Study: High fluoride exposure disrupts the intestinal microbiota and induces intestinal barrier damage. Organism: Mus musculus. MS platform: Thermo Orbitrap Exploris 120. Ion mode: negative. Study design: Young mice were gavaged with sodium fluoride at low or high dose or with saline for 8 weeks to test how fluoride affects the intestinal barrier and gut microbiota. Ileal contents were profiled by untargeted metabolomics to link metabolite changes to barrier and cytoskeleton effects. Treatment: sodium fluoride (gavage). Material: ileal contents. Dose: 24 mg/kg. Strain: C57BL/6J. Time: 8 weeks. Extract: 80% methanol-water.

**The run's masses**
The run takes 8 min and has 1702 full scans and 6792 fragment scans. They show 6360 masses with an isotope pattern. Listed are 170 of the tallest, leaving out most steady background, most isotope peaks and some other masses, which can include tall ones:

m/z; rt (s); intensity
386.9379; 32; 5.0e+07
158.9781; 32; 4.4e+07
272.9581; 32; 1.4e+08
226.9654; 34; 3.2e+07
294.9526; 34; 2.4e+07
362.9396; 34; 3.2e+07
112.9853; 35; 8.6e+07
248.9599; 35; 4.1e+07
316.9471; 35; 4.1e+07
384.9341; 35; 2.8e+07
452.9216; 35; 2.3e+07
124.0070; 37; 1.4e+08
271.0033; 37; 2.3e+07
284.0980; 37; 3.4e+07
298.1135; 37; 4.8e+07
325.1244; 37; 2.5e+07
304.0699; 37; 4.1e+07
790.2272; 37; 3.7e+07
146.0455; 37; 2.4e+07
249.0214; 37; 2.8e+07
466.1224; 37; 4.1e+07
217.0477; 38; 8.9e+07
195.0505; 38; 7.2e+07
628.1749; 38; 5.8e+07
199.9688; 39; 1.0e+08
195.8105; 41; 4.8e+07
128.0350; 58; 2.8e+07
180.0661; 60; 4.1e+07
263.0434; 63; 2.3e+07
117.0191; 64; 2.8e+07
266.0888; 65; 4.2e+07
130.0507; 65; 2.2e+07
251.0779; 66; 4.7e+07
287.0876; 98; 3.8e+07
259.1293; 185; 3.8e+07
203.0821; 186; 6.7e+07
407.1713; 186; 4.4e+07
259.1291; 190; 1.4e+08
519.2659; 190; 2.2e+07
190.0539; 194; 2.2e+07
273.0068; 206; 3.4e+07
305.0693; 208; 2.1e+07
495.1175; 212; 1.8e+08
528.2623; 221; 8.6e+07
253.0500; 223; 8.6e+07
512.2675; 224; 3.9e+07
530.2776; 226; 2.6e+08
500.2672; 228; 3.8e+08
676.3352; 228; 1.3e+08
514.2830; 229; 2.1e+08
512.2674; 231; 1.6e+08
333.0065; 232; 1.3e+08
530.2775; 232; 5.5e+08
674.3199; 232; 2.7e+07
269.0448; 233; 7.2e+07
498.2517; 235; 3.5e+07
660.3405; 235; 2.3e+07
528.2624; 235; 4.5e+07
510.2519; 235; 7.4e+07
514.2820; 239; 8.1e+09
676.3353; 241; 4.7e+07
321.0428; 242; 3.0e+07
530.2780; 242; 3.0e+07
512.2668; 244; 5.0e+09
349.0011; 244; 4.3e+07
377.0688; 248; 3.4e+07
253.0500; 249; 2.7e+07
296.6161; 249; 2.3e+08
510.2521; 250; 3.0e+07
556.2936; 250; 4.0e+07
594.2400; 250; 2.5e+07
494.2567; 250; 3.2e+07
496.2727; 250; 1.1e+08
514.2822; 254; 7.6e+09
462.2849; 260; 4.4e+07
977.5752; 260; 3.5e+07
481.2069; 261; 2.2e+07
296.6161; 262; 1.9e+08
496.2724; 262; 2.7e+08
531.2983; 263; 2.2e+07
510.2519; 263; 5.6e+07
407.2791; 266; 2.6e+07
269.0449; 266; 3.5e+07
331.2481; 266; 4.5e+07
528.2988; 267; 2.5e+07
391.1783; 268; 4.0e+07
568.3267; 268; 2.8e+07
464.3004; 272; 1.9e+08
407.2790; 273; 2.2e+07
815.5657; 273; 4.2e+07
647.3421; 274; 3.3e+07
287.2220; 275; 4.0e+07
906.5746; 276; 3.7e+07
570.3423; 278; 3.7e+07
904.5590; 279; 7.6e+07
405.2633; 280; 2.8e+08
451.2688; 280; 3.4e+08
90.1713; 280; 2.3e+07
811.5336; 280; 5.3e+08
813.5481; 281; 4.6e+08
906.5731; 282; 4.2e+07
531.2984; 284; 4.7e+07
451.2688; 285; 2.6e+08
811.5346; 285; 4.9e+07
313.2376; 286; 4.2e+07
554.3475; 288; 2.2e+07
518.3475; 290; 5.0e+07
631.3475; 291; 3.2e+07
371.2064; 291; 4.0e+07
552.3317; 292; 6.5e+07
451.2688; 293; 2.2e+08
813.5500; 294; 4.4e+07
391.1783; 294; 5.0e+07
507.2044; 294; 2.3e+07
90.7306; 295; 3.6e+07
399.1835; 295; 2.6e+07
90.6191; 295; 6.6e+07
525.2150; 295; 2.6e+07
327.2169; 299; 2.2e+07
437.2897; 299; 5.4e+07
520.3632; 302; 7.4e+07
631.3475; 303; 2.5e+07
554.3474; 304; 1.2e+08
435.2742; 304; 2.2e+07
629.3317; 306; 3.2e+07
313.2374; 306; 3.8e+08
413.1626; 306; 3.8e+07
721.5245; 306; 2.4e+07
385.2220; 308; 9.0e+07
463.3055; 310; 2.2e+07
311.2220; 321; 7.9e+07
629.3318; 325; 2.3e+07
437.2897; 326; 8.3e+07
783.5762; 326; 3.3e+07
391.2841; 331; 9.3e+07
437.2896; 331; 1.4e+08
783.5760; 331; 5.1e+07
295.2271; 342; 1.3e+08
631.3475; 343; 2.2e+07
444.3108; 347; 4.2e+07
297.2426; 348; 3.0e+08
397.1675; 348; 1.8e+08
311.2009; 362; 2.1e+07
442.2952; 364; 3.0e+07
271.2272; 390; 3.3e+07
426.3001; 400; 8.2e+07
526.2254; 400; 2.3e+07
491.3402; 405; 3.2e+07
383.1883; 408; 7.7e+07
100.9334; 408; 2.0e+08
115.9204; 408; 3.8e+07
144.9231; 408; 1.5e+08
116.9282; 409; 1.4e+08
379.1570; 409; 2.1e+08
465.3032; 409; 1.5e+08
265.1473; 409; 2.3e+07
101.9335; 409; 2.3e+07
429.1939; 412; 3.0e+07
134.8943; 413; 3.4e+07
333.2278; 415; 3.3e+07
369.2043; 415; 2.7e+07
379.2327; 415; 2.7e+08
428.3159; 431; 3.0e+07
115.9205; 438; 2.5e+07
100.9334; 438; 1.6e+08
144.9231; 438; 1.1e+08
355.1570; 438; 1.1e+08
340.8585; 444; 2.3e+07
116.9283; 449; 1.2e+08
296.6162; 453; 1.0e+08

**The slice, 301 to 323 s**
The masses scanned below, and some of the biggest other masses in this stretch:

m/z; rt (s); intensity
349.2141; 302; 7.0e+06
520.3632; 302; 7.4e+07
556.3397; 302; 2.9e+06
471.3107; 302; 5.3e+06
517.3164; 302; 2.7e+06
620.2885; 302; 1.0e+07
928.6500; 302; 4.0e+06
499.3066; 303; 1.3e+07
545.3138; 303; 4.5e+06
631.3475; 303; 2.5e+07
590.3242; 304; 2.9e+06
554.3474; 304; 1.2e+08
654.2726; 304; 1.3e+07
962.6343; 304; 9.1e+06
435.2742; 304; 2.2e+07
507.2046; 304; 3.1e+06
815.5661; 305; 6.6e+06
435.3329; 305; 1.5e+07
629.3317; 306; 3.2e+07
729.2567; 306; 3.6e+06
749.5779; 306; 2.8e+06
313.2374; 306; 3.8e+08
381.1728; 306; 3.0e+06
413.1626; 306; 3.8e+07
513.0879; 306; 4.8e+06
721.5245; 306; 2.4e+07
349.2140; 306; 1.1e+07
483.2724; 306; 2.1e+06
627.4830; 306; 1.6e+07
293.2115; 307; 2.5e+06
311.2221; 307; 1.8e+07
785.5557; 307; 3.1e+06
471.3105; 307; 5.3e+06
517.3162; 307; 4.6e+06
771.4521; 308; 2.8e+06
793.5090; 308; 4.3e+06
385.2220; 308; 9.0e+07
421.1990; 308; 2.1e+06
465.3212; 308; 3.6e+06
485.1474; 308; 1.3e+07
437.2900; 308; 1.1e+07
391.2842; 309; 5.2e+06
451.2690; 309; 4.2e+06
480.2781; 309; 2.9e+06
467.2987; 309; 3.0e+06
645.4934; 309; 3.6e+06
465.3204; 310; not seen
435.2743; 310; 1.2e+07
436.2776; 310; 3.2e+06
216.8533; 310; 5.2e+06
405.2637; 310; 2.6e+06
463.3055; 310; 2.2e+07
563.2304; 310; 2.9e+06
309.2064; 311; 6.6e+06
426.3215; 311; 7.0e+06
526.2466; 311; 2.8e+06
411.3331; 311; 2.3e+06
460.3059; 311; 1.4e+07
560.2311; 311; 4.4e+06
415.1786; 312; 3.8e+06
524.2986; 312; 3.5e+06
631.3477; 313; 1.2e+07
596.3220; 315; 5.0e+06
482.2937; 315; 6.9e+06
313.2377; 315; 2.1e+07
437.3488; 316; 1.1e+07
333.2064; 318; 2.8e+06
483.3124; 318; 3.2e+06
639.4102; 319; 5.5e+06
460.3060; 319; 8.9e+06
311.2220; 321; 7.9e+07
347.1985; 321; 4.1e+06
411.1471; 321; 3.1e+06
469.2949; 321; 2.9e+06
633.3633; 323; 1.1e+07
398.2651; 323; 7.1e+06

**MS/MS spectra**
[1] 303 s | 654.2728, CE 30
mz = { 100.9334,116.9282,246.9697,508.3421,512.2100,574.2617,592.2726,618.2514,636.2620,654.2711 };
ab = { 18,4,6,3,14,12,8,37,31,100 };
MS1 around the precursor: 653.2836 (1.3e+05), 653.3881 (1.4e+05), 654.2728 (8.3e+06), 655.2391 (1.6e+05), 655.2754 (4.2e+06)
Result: Mass differences fit H2O to 636.2620, 2 H2O to 618.2514. Formula: undetermined. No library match.

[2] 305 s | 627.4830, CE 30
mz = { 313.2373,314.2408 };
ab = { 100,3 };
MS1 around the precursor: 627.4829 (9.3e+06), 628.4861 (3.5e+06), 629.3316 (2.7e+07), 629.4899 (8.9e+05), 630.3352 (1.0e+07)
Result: The ion is C36H67O8-. Estimated probability 0.96. Likely class: Fatty Acyls.
Peak assignments:
- 313.2373 = C18H33O4-

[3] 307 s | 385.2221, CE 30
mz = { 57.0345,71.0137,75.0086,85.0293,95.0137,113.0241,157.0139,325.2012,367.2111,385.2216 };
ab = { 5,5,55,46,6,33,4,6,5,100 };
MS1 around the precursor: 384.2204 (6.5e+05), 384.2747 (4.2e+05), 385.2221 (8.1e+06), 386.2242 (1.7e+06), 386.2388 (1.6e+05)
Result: The ion is C20H33O7-. Estimated probability 1.00.
Peak assignments:
- 57.0345 = C3H5O-
- 71.0137 = C3H3O2-
- 75.0086 = C2H3O3-
- 85.0293 = C4H5O2-
- 95.0137 = C5H3O2-
- 113.0241 = C5H5O3-
- 157.0139 = C6H5O5-
- 325.2012 = C18H29O5- (C2H4O2 lost)
- 367.2111 = C20H31O6- (H2O lost)
- 385.2216 = C20H33O7- precursor

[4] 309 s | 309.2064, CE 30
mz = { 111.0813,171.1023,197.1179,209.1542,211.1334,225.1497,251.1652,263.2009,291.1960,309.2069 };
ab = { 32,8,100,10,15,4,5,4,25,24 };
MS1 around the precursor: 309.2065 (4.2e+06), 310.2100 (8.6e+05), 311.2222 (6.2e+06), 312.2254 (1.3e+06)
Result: The ion is C18H29O4-. Estimated probability 1.00.
Peak assignments:
- 111.0813 = C7H11O-
- 171.1023 = C9H15O3-
- 197.1179 = C11H17O3-
- 209.1542 = C13H21O2-
- 211.1334 = C12H19O3- (C6H10O lost)
- 251.1652 = C15H23O3- (C3H6O lost)
- 263.2009 = C17H27O2- (CH2O2 lost)
- 291.1960 = C18H27O3- (H2O lost)
- 309.2069 = C18H29O4- precursor

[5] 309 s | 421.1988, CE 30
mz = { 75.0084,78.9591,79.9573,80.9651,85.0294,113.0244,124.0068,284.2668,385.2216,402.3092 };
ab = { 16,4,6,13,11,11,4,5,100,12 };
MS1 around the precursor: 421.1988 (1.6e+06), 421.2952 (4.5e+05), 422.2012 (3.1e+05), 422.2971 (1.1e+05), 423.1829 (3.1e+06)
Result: Appears at about the same time as scan 3, and together they fit one molecule, C20H34O7, as [M-H]- there and [M+Cl]- here. The ion is then C20H34ClO7-.
Peak assignments:
- 75.0084 = C2H3O3-
- 78.9591 = CClO2-
- 85.0294 = C4H5O2-
- 113.0244 = C5H5O3-
- 385.2216 = C20H33O7- (HCl lost)

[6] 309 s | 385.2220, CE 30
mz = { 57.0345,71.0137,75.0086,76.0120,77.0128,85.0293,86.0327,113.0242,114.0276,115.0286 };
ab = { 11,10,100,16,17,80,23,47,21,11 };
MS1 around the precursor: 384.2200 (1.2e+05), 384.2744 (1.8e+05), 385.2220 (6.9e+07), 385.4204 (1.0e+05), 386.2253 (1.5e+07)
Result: Comes out with scan 5, and the two masses fit one molecule, C20H34O7, as [M+Cl]- there and [M-H]- here. So this ion is probably C20H33O7-.
Peak assignments:
- 57.0345 = C3H5O-
- 71.0137 = C3H3O2-
- 75.0086 = C2H3O3-
- 85.0293 = C4H5O2-
- 113.0242 = C5H5O3-

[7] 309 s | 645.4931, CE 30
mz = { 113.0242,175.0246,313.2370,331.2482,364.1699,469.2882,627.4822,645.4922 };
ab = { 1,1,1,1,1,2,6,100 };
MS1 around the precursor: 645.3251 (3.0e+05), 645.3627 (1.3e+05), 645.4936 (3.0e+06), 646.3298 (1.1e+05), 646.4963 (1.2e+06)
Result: Ion C36H69O9-, likely [M-H]- of C36H70O9; structure open. This scan alone may not settle the call. Estimated probability 0.72.
Chance of each structure for C36H70O9 [M-H]-:
- 17% O=C(O)CCCCCCCC(O)C(O)CCCCCCCCOC(=O)CCCCCCCC(O)C(O)CCCCCCCCO
- 3% O=C(O)CCCCCCCC(OC(CCCCCCCC(=O)O)C(O)CCCCCCCCO)C(O)CCCCCCCCO (in silico)
- 80% none of these
Peak assignments:
- 113.0242 = C5H5O3-
- 175.0246 = C6H7O6-
- 313.2370 = C18H33O4-
- 331.2482 = C18H35O5-
- 627.4822 = C36H67O8- (H2O lost)
- 645.4922 = C36H69O9- precursor

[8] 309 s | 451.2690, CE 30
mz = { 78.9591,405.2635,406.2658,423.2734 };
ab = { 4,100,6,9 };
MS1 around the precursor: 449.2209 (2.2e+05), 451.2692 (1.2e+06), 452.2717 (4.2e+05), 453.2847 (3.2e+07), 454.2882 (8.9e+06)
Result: The ion is C25H39O7-. Estimated probability 1.00. Likely class: Steroids and steroid derivatives.
Peak assignments:
- 405.2635 = C24H37O5- (CH2O2 lost)
- 423.2734 = C24H39O6- (CO lost)

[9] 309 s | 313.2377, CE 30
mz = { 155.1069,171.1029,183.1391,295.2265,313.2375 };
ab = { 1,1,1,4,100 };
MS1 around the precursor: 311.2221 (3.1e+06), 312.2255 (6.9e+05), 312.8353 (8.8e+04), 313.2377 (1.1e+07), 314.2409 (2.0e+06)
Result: Ion C18H33O4-, likely [M-H]- of C18H34O4; structure open. Estimated probability 0.96. Likely class: Fatty Acyls.
Peak assignments:
- 155.1069 = C9H15O2-
- 171.1029 = C9H15O3-
- 183.1391 = C11H19O2-
- 295.2265 = C18H31O3- (H2O lost)
- 313.2375 = C18H33O4- precursor

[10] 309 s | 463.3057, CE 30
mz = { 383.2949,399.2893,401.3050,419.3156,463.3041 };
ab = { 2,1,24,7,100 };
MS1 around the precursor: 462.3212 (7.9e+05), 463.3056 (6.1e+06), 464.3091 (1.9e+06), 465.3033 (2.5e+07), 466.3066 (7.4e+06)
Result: Ion C27H43O6-, likely [M-H]- of C27H44O6; structure open. Estimated probability 0.99. Likely class: Steroids and steroid derivatives.
Chance of each structure for C27H44O6 [M-H]-:
- 11% CC(=CCCC(C)C1CCC2C3C(O)C(O)C4CC(O)CCC4(C)C3CC(O)C12C)C(=O)O
- 89% none of these
Peak assignments:
- 383.2949 = C26H39O2- (CH4O4 lost)
- 399.2893 = C26H39O3- (CH2O2 + H2O lost)
- 401.3050 = C26H41O3- (CH2O3 lost)
- 419.3156 = C26H43O4- (CO2 lost)
- 463.3041 = C27H43O6- precursor

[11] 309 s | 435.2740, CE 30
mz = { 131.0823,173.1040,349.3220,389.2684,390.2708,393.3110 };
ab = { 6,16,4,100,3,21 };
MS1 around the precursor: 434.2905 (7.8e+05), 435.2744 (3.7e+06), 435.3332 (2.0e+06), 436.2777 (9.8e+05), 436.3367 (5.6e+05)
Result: The ion is C25H39O6-. Estimated probability 0.99. Likely class: Steroids and steroid derivatives.
Peak assignments:
- 389.2684 = C24H37O4- (CH2O2 lost)

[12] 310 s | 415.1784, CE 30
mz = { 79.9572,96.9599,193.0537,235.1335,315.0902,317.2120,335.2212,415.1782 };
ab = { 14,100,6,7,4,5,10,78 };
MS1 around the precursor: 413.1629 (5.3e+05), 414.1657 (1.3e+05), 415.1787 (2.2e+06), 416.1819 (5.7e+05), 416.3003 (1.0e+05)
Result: Ion C20H31O7S-, likely [M-H]- of C20H32O7S; structure open. Estimated probability 0.98.
Peak assignments:
- 96.9599 = HO4S-
- 193.0537 = C7H13O4S-
- 235.1335 = C14H19O3-
- 315.0902 = C14H19O6S-
- 317.2120 = C20H29O3- (H2O4S lost)
- 335.2212 = C20H31O4- (SO3 lost)
- 415.1782 = C20H31O7S- precursor

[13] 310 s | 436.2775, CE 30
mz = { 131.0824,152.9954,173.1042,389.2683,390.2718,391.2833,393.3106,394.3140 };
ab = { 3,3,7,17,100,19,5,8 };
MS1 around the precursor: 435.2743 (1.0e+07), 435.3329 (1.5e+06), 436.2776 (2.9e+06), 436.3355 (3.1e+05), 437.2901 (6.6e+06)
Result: The ion is C25H39O6-. What was isolated is the M+1 isotope of that ion.

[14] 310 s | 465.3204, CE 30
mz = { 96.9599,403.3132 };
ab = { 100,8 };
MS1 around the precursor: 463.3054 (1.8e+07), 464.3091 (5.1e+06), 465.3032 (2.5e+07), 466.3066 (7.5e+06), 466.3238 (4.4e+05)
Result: Tentative composition C27H45O6-. This scan alone may not settle the call.

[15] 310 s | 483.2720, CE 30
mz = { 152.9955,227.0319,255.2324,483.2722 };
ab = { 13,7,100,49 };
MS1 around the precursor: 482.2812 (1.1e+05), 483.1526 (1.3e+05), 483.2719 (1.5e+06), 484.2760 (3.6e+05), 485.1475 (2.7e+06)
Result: Lipid: LPG 16:0 (C22H45O9P, [M-H]-). Branching and the place of the chain on the backbone are not determined.
Peak assignments:
- 152.9955 = C3H6O5P-
- 227.0319 = C6H12O7P-
- 255.2324 = C16H31O2-
- 483.2722 = C22H44O9P- precursor

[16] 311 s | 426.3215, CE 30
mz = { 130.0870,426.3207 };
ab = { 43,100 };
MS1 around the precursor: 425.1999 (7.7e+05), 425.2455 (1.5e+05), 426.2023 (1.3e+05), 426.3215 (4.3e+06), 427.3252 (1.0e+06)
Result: Ion C24H44NO5-, likely [M-H]- of C24H45NO5; structure open. Estimated probability 0.99. Likely class: Carboxylic acids and derivatives.
Chance of each structure for C24H45NO5 [M-H]-:
- 9% CC(C)CC(NC(=O)CCCCCCCC1OC1CCCCCCCCO)C(=O)O (in silico)
- 8% CCC(C)C(NC(=O)CCCCCCCC1OC1CCCCCCCCO)C(=O)O (in silico)
- 83% none of these
Peak assignments:
- 130.0870 = C6H12NO2-
- 426.3207 = C24H44NO5- precursor

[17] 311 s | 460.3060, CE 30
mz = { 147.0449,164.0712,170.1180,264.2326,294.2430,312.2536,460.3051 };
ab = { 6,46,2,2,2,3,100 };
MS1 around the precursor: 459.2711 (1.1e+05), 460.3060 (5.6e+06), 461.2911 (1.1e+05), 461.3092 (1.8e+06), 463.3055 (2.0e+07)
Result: The ion is C27H42NO5-. Estimated probability 1.00. Likely class: Carboxylic acids and derivatives.
Peak assignments:
- 147.0449 = C9H7O2-
- 164.0712 = C9H10NO2-
- 170.1180 = C9H16NO2-
- 294.2430 = C18H32NO2-
- 312.2536 = C18H34NO3-
- 460.3051 = C27H42NO5- precursor

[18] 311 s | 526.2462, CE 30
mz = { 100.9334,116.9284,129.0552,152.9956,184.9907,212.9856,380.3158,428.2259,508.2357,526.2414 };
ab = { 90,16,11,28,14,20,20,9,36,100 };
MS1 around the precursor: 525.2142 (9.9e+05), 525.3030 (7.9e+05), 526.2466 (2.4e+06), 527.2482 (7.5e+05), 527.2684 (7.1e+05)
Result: Mass differences fit H2O to 508.2357. Low-mass fragments fit 129.0552 C6H9O3-. Formula: undetermined. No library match.

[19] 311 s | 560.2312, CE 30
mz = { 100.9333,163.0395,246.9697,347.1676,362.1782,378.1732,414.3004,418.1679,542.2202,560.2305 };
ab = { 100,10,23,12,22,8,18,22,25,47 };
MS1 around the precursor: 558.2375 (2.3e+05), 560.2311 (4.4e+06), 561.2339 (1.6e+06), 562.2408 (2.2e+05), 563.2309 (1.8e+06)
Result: Mass differences fit H2O to 542.2202. Formula: undetermined. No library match.

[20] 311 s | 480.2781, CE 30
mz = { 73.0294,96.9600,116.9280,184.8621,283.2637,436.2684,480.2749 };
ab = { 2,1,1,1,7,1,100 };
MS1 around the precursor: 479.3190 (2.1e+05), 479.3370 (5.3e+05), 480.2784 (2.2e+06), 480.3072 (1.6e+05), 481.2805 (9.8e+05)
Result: Ranked ion formulas (unconfirmed): C26H42NO5S-, score 0.85. If right, neutral C26H43NO5S, [M-H]-. Under C26H42NO5S-: peaks explained: 283.2637 C18H35O2-, 96.9600 HO4S-, 73.0294 C3H5O2-. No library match.

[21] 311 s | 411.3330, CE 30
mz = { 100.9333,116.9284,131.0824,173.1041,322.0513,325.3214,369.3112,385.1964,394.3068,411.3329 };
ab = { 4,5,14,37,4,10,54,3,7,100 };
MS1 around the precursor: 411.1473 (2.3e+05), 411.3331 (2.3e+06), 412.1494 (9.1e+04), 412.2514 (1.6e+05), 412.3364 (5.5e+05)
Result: Tentatively C16:0 N-Acyl Arginine, CCCCCCCCCCCCCCCC(=O)NC(CCCN=C(N)N)C(=O)O or a related isomer (C22H44N4O3, [M-H]-). Estimated probability 0.67. Likely class: Carboxylic acids and derivatives.
Chance of each structure for C22H44N4O3 [M-H]-:
- 37% C16:0 N-Acyl Arginine, CCCCCCCCCCCCCCCC(=O)NC(CCCN=C(N)N)C(=O)O
- 63% none of these
Peak assignments:
- 131.0824 = C5H11N2O2-
- 173.1041 = C6H13N4O2-
- 325.3214 = C20H41N2O- (C2H2N2O2 lost)
- 369.3112 = C21H41N2O3- (CH2N2 lost)
- 394.3068 = C22H40N3O3- (NH3 lost)
- 411.3329 = C22H43N4O3- precursor

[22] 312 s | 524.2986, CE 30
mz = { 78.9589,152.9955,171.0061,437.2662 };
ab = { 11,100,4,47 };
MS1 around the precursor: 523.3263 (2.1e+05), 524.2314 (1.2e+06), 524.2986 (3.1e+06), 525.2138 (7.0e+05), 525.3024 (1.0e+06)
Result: LPS 18:0, C24H48NO9P, [M-H]- (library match). (lysophosphatidylserine).
Peak assignments:
- 78.9589 = O3P-
- 152.9955 = C3H6O5P-
- 171.0061 = C3H8O6P-
- 437.2662 = C21H42O7P- (C3H5NO2 lost)

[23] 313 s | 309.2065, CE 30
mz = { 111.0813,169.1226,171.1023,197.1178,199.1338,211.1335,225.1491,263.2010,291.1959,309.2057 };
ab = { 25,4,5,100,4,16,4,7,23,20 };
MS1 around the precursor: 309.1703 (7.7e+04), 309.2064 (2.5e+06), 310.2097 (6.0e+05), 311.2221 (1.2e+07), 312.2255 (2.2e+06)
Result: The ion is C18H29O4-. Estimated probability 1.00.
Peak assignments:
- 111.0813 = C7H11O-
- 171.1023 = C9H15O3-
- 197.1178 = C11H17O3-
- 199.1338 = C11H19O3-
- 211.1335 = C12H19O3- (C6H10O lost)
- 263.2010 = C17H27O2- (CH2O2 lost)
- 291.1959 = C18H27O3- (H2O lost)
- 309.2057 = C18H29O4- precursor

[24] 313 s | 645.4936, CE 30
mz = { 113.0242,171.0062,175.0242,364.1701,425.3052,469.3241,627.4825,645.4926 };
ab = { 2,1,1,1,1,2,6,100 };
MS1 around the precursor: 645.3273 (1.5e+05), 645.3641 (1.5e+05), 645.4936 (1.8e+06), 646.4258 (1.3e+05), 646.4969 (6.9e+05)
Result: Ion C36H69O9-, likely [M-H]- of C36H70O9; structure open. This scan alone may not settle the call. Estimated probability 0.72.
Chance of each structure for C36H70O9 [M-H]-:
- 17% O=C(O)CCCCCCCC(O)C(O)CCCCCCCCOC(=O)CCCCCCCC(O)C(O)CCCCCCCCO
- 3% O=C(O)CCCCCCCC(OC(CCCCCCCC(=O)O)C(O)CCCCCCCCO)C(O)CCCCCCCCO (in silico)
- 80% none of these
Peak assignments:
- 113.0242 = C5H5O3-
- 175.0242 = C6H7O6-
- 627.4825 = C36H67O8- (H2O lost)
- 645.4926 = C36H69O9- precursor

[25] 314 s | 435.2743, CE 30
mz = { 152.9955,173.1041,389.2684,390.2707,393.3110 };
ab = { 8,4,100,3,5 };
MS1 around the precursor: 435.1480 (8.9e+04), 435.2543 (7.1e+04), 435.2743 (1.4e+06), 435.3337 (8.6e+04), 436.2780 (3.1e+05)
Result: The ion is C25H39O6-. Estimated probability 0.98. Likely class: Steroids and steroid derivatives.
Peak assignments:
- 389.2684 = C24H37O4- (CH2O2 lost)

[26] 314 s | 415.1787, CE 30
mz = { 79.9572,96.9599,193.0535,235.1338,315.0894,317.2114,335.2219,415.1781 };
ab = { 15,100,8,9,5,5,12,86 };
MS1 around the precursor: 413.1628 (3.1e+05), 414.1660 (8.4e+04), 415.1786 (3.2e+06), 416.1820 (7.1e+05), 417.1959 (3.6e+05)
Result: Ion C20H31O7S-, likely [M-H]- of C20H32O7S; structure open. Estimated probability 0.98.
Peak assignments:
- 96.9599 = HO4S-
- 193.0535 = C7H13O4S-
- 235.1338 = C14H19O3-
- 315.0894 = C14H19O6S-
- 317.2114 = C20H29O3- (H2O4S lost)
- 335.2219 = C20H31O4- (SO3 lost)
- 415.1781 = C20H31O7S- precursor

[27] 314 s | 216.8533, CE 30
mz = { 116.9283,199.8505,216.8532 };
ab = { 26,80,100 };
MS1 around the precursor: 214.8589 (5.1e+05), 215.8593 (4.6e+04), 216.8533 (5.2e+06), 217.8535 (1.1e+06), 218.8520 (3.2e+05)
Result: Likely inorganic or metal-containing ion. Estimated probability 0.80.

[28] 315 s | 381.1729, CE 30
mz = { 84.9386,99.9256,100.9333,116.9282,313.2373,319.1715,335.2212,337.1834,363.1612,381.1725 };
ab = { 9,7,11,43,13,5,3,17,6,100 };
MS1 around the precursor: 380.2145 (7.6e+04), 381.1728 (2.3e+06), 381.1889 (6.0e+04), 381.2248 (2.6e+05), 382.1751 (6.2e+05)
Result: Reads as chromium adduct ion (CrC18H33O5-). Estimated probability 0.50.

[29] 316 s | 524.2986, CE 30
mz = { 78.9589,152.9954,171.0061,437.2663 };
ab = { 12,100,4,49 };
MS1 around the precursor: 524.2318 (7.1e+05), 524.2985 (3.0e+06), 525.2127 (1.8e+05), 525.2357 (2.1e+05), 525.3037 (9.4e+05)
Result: LPS 18:0, C24H48NO9P, [M-H]- (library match). The spectrum gives chain length, not branching or attachment site.
Peak assignments:
- 78.9589 = O3P-
- 152.9954 = C3H6O5P-
- 171.0061 = C3H8O6P-
- 437.2663 = C21H42O7P- (C3H5NO2 lost)

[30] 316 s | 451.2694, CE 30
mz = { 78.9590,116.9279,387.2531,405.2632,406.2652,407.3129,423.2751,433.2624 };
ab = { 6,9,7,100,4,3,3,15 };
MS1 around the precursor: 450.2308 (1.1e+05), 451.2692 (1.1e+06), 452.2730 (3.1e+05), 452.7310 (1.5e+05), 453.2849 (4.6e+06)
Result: Tentative composition C25H39O7-. The call may need more than this one scan. Estimated probability 0.84.
Peak assignments:
- 387.2531 = C24H35O4- (CH2O2 + H2O lost)
- 405.2632 = C24H37O5- (CH2O2 lost)

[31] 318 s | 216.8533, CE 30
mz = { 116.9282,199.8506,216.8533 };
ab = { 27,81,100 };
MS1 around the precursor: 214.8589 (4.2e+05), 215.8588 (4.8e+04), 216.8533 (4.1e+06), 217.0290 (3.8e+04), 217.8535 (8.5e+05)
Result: Likely inorganic or metal-containing ion. Estimated probability 0.80.

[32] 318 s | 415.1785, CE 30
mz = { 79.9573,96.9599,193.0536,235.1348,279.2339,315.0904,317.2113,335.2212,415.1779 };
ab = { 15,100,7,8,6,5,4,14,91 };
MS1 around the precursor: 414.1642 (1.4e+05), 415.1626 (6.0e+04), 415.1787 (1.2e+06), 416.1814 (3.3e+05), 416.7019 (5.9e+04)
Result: Ion C20H31O7S-, likely [M-H]- of C20H32O7S; structure open. Estimated probability 0.98.
Peak assignments:
- 96.9599 = HO4S-
- 193.0536 = C7H13O4S-
- 315.0904 = C14H19O6S-
- 335.2212 = C20H31O4- (SO3 lost)
- 415.1779 = C20H31O7S- precursor

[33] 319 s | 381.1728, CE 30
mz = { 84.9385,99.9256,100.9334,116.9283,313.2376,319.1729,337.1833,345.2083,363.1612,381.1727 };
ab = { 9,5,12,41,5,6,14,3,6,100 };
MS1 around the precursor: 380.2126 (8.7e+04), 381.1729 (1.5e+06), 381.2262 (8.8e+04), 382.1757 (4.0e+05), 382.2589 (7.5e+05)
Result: Reads as chromium adduct ion (CrC18H33O5-). Estimated probability 0.50.

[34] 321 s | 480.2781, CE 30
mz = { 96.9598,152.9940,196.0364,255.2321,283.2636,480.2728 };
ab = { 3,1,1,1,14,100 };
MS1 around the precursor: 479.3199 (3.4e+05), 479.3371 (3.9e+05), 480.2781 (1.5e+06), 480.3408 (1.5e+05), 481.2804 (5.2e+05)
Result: Ranked ion formulas (unconfirmed): C26H42NO5S-, score 0.48. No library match.

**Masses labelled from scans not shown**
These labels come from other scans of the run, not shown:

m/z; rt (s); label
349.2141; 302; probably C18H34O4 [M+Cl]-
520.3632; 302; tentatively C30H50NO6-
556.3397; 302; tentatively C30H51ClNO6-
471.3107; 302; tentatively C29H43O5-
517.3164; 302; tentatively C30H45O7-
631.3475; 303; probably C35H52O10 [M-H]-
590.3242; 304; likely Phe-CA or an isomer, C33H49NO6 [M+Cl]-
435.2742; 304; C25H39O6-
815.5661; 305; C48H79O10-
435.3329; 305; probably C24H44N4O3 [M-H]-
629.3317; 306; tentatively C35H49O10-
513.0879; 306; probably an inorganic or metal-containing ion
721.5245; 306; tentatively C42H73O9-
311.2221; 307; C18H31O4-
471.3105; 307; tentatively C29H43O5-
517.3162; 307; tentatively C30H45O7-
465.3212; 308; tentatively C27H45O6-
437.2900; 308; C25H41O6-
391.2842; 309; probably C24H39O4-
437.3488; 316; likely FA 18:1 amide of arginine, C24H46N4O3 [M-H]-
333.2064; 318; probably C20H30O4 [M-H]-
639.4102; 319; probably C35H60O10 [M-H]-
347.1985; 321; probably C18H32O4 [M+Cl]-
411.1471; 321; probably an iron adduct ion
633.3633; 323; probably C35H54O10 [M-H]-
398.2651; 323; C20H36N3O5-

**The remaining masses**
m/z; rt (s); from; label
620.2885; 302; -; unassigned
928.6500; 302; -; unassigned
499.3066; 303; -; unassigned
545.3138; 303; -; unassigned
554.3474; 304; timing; probably [M-H]- of the molecule that gives 590.3242 (likely Phe-CA or an isomer)
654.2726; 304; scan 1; unassigned
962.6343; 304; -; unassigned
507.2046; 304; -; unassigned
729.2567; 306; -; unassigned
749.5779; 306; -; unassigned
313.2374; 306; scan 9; probably C18H34O4 [M-H]-
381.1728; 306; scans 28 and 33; probably a chromium adduct ion
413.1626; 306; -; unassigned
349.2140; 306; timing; probably [M+Cl]- of the molecule that gives 313.2374 (C18H34O4)
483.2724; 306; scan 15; LPG 16:0, C22H45O9P [M-H]-
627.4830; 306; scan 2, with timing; probably [2M-H]- of the molecule that gives 313.2374 (C18H34O4)
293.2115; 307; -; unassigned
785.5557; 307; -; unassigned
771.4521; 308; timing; probably [2M-H]- of the molecule that gives 385.2220 (C20H34O7)
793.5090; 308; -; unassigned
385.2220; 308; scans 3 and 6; probably C20H34O7 [M-H]-
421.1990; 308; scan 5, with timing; probably [M+Cl]- of the molecule that gives 385.2220 (C20H34O7)
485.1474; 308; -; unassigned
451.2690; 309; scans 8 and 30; C25H39O7-
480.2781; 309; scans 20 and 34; unassigned
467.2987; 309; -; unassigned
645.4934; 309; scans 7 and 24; probably C36H70O9 [M-H]-
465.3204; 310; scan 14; tentatively C27H45O6- (not in the survey scan, so doubtful)
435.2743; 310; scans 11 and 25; C25H39O6-
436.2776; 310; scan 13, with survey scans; probably an isotope peak of 435.2743
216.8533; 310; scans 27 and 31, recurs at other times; probably an inorganic or metal-containing ion (perhaps background, or a peak's tail)
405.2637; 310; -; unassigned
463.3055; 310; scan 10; probably C27H44O6 [M-H]-
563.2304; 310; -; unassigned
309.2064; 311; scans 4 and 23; C18H29O4-
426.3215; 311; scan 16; probably C24H45NO5 [M-H]-
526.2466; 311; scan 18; unassigned
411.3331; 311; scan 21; tentatively C16:0 N-Acyl Arginine or an isomer, C22H44N4O3 [M-H]-
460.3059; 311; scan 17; C27H42NO5-
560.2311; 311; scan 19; unassigned
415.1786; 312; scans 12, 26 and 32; probably C20H32O7S [M-H]-
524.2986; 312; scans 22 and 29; putatively LPS 18:0, C24H48NO9P [M-H]-
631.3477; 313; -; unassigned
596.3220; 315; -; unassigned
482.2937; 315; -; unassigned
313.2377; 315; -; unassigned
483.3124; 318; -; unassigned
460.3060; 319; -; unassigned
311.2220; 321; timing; probably [M-H]- of the molecule that gives 347.1985 (C18H32O4)
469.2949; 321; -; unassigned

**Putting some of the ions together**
- At 304 s, 2 masses probably come from one molecule, likely Phe-CA or an isomer (C33H49NO6): 590.3242 [M+Cl]- and 554.3474 [M-H]-.
- At 306 s, 3 masses probably come from one molecule, C18H34O4: 313.2374 [M-H]-, 349.2140 [M+Cl]- and 627.4830 [2M-H]-.
- At 308 s, 3 masses probably come from one molecule, C20H34O7: 385.2220 [M-H]-, 421.1990 [M+Cl]- and 771.4521 [2M-H]-.
- At 321 s, 2 masses probably come from one molecule, C18H32O4: 347.1985 [M+Cl]- and 311.2220 [M-H]-.